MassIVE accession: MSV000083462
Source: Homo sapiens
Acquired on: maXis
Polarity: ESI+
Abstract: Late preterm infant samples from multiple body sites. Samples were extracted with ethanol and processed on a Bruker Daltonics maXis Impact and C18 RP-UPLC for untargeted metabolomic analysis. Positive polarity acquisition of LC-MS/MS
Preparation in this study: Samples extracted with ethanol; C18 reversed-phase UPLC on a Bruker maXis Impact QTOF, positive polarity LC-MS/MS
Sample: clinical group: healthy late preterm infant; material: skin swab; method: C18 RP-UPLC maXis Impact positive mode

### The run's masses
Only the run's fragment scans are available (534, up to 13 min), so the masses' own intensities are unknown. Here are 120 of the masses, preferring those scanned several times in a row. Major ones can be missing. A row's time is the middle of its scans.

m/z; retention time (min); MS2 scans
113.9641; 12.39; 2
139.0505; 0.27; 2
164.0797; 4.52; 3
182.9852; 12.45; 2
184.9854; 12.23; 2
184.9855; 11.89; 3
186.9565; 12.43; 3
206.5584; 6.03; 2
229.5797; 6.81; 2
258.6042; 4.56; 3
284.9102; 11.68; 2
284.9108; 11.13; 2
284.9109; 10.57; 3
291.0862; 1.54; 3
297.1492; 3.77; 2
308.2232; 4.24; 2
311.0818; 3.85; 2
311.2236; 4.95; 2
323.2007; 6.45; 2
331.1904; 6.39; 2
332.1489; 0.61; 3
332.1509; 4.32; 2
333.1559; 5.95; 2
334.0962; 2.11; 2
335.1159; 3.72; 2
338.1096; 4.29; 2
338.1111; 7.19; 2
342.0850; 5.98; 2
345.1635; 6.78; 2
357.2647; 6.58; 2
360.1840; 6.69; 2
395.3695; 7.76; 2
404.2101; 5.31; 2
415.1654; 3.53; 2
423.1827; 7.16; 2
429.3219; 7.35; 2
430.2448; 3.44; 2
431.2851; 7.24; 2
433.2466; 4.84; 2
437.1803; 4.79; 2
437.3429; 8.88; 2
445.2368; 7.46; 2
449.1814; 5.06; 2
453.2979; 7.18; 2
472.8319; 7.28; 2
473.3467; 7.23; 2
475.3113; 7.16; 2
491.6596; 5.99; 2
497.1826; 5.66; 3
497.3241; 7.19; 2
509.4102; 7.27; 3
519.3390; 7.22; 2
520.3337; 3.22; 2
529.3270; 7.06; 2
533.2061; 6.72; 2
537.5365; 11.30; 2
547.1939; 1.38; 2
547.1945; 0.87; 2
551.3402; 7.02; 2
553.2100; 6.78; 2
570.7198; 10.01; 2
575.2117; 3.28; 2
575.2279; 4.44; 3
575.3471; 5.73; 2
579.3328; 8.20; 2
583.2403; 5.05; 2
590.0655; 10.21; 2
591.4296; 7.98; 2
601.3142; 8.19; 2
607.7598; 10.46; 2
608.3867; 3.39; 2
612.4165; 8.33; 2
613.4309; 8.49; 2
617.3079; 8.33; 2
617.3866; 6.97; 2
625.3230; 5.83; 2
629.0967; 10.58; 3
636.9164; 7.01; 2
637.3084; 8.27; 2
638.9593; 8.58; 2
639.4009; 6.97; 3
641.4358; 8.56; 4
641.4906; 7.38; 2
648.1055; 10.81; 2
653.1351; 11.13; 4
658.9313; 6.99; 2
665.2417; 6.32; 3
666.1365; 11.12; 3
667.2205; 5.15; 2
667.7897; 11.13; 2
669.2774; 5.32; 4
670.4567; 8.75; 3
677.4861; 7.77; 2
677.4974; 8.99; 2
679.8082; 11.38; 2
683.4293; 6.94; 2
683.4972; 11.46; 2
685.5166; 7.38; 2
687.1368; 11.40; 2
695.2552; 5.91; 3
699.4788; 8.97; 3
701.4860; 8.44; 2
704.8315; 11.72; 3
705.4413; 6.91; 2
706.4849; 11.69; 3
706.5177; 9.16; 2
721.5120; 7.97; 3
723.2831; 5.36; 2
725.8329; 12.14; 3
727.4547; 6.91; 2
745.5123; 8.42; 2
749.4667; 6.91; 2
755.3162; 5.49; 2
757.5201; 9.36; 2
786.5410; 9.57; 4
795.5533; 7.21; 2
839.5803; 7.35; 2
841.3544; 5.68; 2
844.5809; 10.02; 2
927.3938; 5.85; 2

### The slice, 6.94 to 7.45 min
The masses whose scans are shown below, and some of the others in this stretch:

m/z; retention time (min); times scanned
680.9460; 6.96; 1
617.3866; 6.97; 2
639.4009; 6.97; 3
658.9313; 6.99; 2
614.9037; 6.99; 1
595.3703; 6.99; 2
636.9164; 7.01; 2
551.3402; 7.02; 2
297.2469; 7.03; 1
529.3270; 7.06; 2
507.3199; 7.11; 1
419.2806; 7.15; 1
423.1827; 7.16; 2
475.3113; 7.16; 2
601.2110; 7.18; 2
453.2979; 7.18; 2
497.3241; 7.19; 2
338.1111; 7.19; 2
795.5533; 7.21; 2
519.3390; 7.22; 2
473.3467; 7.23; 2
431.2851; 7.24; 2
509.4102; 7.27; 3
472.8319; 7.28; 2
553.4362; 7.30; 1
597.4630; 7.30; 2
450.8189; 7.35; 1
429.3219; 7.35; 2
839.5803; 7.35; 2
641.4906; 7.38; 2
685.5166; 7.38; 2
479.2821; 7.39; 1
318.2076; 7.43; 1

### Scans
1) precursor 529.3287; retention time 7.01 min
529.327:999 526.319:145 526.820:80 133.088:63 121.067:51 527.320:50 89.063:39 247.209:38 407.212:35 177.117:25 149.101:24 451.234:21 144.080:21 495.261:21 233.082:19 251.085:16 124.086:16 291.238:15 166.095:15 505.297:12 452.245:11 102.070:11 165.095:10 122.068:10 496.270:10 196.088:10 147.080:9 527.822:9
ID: Ion formula probably C26H51NaO7P+. Another ion of the same compound would help confirm this.

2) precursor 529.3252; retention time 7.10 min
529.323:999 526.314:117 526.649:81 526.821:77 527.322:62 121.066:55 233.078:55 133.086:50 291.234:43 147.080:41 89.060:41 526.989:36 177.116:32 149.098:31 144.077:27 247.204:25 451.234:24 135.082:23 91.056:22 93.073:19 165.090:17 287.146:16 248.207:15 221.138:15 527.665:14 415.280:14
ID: Composition C26H51NaO7P+; not identified further. Another ion of the same compound would help confirm this.

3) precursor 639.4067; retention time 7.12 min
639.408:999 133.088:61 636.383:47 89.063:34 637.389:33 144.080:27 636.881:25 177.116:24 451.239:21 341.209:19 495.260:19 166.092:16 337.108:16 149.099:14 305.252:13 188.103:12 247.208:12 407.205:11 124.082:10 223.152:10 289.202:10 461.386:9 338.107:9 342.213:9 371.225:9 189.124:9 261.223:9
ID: [M+Na]+ of C33H60O10, probably Nonoxynol-9, CCCCCCCCCc1ccc(OCCOCCOCCOCCOCCOCCOCCOCCOCCO)cc1.

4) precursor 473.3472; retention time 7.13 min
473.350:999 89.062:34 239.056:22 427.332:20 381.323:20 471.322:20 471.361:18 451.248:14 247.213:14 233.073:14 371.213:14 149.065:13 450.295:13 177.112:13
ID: Ion formula probably C26H49O7+. This scan alone may not settle the call.

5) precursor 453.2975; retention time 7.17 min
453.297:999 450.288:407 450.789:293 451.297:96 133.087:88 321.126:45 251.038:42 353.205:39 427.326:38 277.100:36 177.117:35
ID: Ion formula probably C27H42NaO4+. Another ion of the same compound would help confirm this.

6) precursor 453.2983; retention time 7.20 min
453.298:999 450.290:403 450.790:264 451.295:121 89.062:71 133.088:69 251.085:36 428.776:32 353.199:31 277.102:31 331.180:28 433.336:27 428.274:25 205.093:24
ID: Ion formula probably C27H42NaO4+. Another ion of the same compound would help confirm this.

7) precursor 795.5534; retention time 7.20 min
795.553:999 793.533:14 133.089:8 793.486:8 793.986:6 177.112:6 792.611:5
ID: Ion formula probably C39H80NaO14+. Another ion of the same compound would help confirm this.

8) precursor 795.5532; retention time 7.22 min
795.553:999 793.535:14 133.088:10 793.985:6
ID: Ion formula probably C39H80NaO14+. Another ion of the same compound would help confirm this.

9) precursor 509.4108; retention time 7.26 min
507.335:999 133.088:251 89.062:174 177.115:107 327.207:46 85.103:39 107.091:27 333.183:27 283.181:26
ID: Ion formula probably C27H57O8+. This scan alone may not settle the call. Some main peaks are unassigned, so the spectrum may be mixed.

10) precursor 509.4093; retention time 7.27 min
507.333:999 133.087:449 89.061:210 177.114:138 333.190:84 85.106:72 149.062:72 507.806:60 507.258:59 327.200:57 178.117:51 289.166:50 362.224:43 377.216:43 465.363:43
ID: Composition C27H57O8+; not identified further. This scan alone may not settle the call.

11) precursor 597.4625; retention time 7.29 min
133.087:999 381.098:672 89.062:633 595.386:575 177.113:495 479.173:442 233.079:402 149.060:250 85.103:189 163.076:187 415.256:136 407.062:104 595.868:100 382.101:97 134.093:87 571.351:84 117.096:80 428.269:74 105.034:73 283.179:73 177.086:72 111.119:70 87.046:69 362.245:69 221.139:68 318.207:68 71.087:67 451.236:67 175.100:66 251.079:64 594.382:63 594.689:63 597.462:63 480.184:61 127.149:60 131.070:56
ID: Ion C31H65O10+, likely [M+H]+ of C31H64O10; structure open. Class: Organooxygen compounds. This scan alone may not settle the call.
Chance of each structure for C31H64O10 [M+H]+: CCCCCCCCCCCCCOCCOCCOCCOCCOCCOCCOCCOCCOCCO (0.21); CC(C)CCCCCCCCCCOCCOCCOCCOCCOCCOCCOCCOCCOCCO (0.03); CCCCCCCCCCC(C)COCCOCCOCCOCCOCCOCCOCCOCCOCCO (0.03); other (0.73)

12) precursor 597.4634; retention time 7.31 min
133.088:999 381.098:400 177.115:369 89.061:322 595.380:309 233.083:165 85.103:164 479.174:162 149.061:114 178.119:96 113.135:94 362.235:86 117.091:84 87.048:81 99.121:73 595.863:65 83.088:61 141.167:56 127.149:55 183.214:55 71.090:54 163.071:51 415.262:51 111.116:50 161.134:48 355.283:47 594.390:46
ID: Ion C31H65O10+, likely [M+H]+ of C31H64O10; structure open. This scan alone may not settle the call.
Chance of each structure for C31H64O10 [M+H]+: CCCCCCCCCCCCCOCCOCCOCCOCCOCCOCCOCCOCCOCCO (0.21); CC(C)CCCCCCCCCCOCCOCCOCCOCCOCCOCCOCCOCCOCCO (0.03); CCCCCCCCCCC(C)COCCOCCOCCOCCOCCOCCOCCOCCOCCO (0.03); other (0.73)

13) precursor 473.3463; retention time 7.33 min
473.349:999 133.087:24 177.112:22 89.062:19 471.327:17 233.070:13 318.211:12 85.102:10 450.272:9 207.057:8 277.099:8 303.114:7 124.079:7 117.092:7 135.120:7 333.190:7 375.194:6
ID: Ion formula probably C24H50NaO7+. This scan alone may not settle the call.

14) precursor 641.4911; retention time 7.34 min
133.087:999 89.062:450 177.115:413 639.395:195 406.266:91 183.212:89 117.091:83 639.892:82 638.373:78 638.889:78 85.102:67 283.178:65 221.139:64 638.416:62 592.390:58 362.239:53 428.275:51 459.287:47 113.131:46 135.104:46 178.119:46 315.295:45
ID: Ion C33H69O11+, likely [M+H]+ of C33H68O11; structure open. This scan alone may not settle the call.
Chance of each structure for C33H68O11 [M+H]+: C13-Alcohol-10-ethoxylate, CCCCCCCCCCCCCOCCOCCOCCOCCOCCOCCOCCOCCOCCOCCO (0.24); other (0.76)

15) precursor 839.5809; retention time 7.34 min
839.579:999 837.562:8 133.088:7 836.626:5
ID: Ion formula probably C41H84NaO15+. This scan alone may not settle the call.

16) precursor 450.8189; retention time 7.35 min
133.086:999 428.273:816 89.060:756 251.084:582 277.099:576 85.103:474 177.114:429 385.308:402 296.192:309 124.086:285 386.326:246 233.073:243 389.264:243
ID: Fragments with one fitting formula: 89.060 C4H9O2+, 85.103 C6H13+. Formula: undetermined. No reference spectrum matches.

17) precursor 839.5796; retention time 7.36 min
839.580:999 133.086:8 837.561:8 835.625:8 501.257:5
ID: Ion formula probably C41H84NaO15+. This scan alone may not settle the call.

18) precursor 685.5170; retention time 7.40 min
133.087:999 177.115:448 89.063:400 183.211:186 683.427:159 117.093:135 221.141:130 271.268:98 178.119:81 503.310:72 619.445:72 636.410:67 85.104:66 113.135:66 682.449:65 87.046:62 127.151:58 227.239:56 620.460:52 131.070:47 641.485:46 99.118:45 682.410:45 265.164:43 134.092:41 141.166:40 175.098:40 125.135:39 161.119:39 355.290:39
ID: Ion formula probably C35H73O12+. This scan alone may not settle the call.
Chance of each structure for C35H72O12 [M+H]+: CCCCCCCCCCCCCOCCOCCOCCOCCOCCOCCOCCOCCOCCOCCOCCO (0.23); other (0.77)

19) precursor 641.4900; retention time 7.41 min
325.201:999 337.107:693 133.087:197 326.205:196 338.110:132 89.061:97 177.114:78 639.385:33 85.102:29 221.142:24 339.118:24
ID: Ion C33H69O11+, likely [M+H]+ of C33H68O11; structure open. This scan alone may not settle the call.
Chance of each structure for C33H68O11 [M+H]+: C13-Alcohol-10-ethoxylate, CCCCCCCCCCCCCOCCOCCOCCOCCOCCOCCOCCOCCOCCOCCO (0.27); other (0.73)

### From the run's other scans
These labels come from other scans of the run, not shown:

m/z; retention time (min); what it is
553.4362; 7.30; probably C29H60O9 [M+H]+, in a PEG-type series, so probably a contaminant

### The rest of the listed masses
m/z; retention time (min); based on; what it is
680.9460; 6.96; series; likely an ethoxylated polymer, one of a series 44.026 Da apart in neutral mass
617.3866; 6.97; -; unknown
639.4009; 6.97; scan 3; likely Nonoxynol-9, C33H60O10 [M+Na]+, usually a lab contaminant
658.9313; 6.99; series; likely an ethoxylated polymer, one of a series 44.026 Da apart in neutral mass
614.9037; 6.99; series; likely an ethoxylated polymer, one of a series 44.026 Da apart in neutral mass
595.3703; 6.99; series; likely an ethoxylated polymer, one of a series 44.026 Da apart in neutral mass
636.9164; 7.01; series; likely an ethoxylated polymer, one of a series 44.026 Da apart in neutral mass
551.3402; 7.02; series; likely an ethoxylated polymer, one of a series 44.026 Da apart in neutral mass
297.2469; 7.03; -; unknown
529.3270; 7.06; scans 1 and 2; tentatively C26H51NaO7P+
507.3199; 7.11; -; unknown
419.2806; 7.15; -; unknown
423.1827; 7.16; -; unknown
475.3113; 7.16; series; likely an ethoxylated polymer, one of a series 44.026 Da apart in neutral mass
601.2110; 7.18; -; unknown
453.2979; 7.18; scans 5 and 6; tentatively C27H42NaO4+, in a PEG-type series, so probably a contaminant
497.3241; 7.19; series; likely an ethoxylated polymer, one of a series 44.026 Da apart in neutral mass
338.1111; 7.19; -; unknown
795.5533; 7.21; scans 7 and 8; tentatively C39H80NaO14+
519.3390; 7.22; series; likely an ethoxylated polymer, one of a series 44.026 Da apart in neutral mass
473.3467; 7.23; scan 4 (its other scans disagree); tentatively C26H49O7+
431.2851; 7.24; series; likely an ethoxylated polymer, one of a series 44.026 Da apart in neutral mass
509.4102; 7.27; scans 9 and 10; tentatively C27H57O8+ (the spectrum may be mixed), in a PEG-type series, so probably a contaminant
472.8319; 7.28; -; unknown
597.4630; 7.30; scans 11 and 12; probably C31H64O10 [M+H]+, in a PEG-type series, so probably a contaminant
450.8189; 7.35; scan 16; unknown
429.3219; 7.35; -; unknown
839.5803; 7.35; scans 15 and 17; tentatively C41H84NaO15+
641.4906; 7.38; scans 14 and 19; probably C33H68O11 [M+H]+, in a PEG-type series, so probably a contaminant
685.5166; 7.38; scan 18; tentatively C35H73O12+, in a PEG-type series, so probably a contaminant
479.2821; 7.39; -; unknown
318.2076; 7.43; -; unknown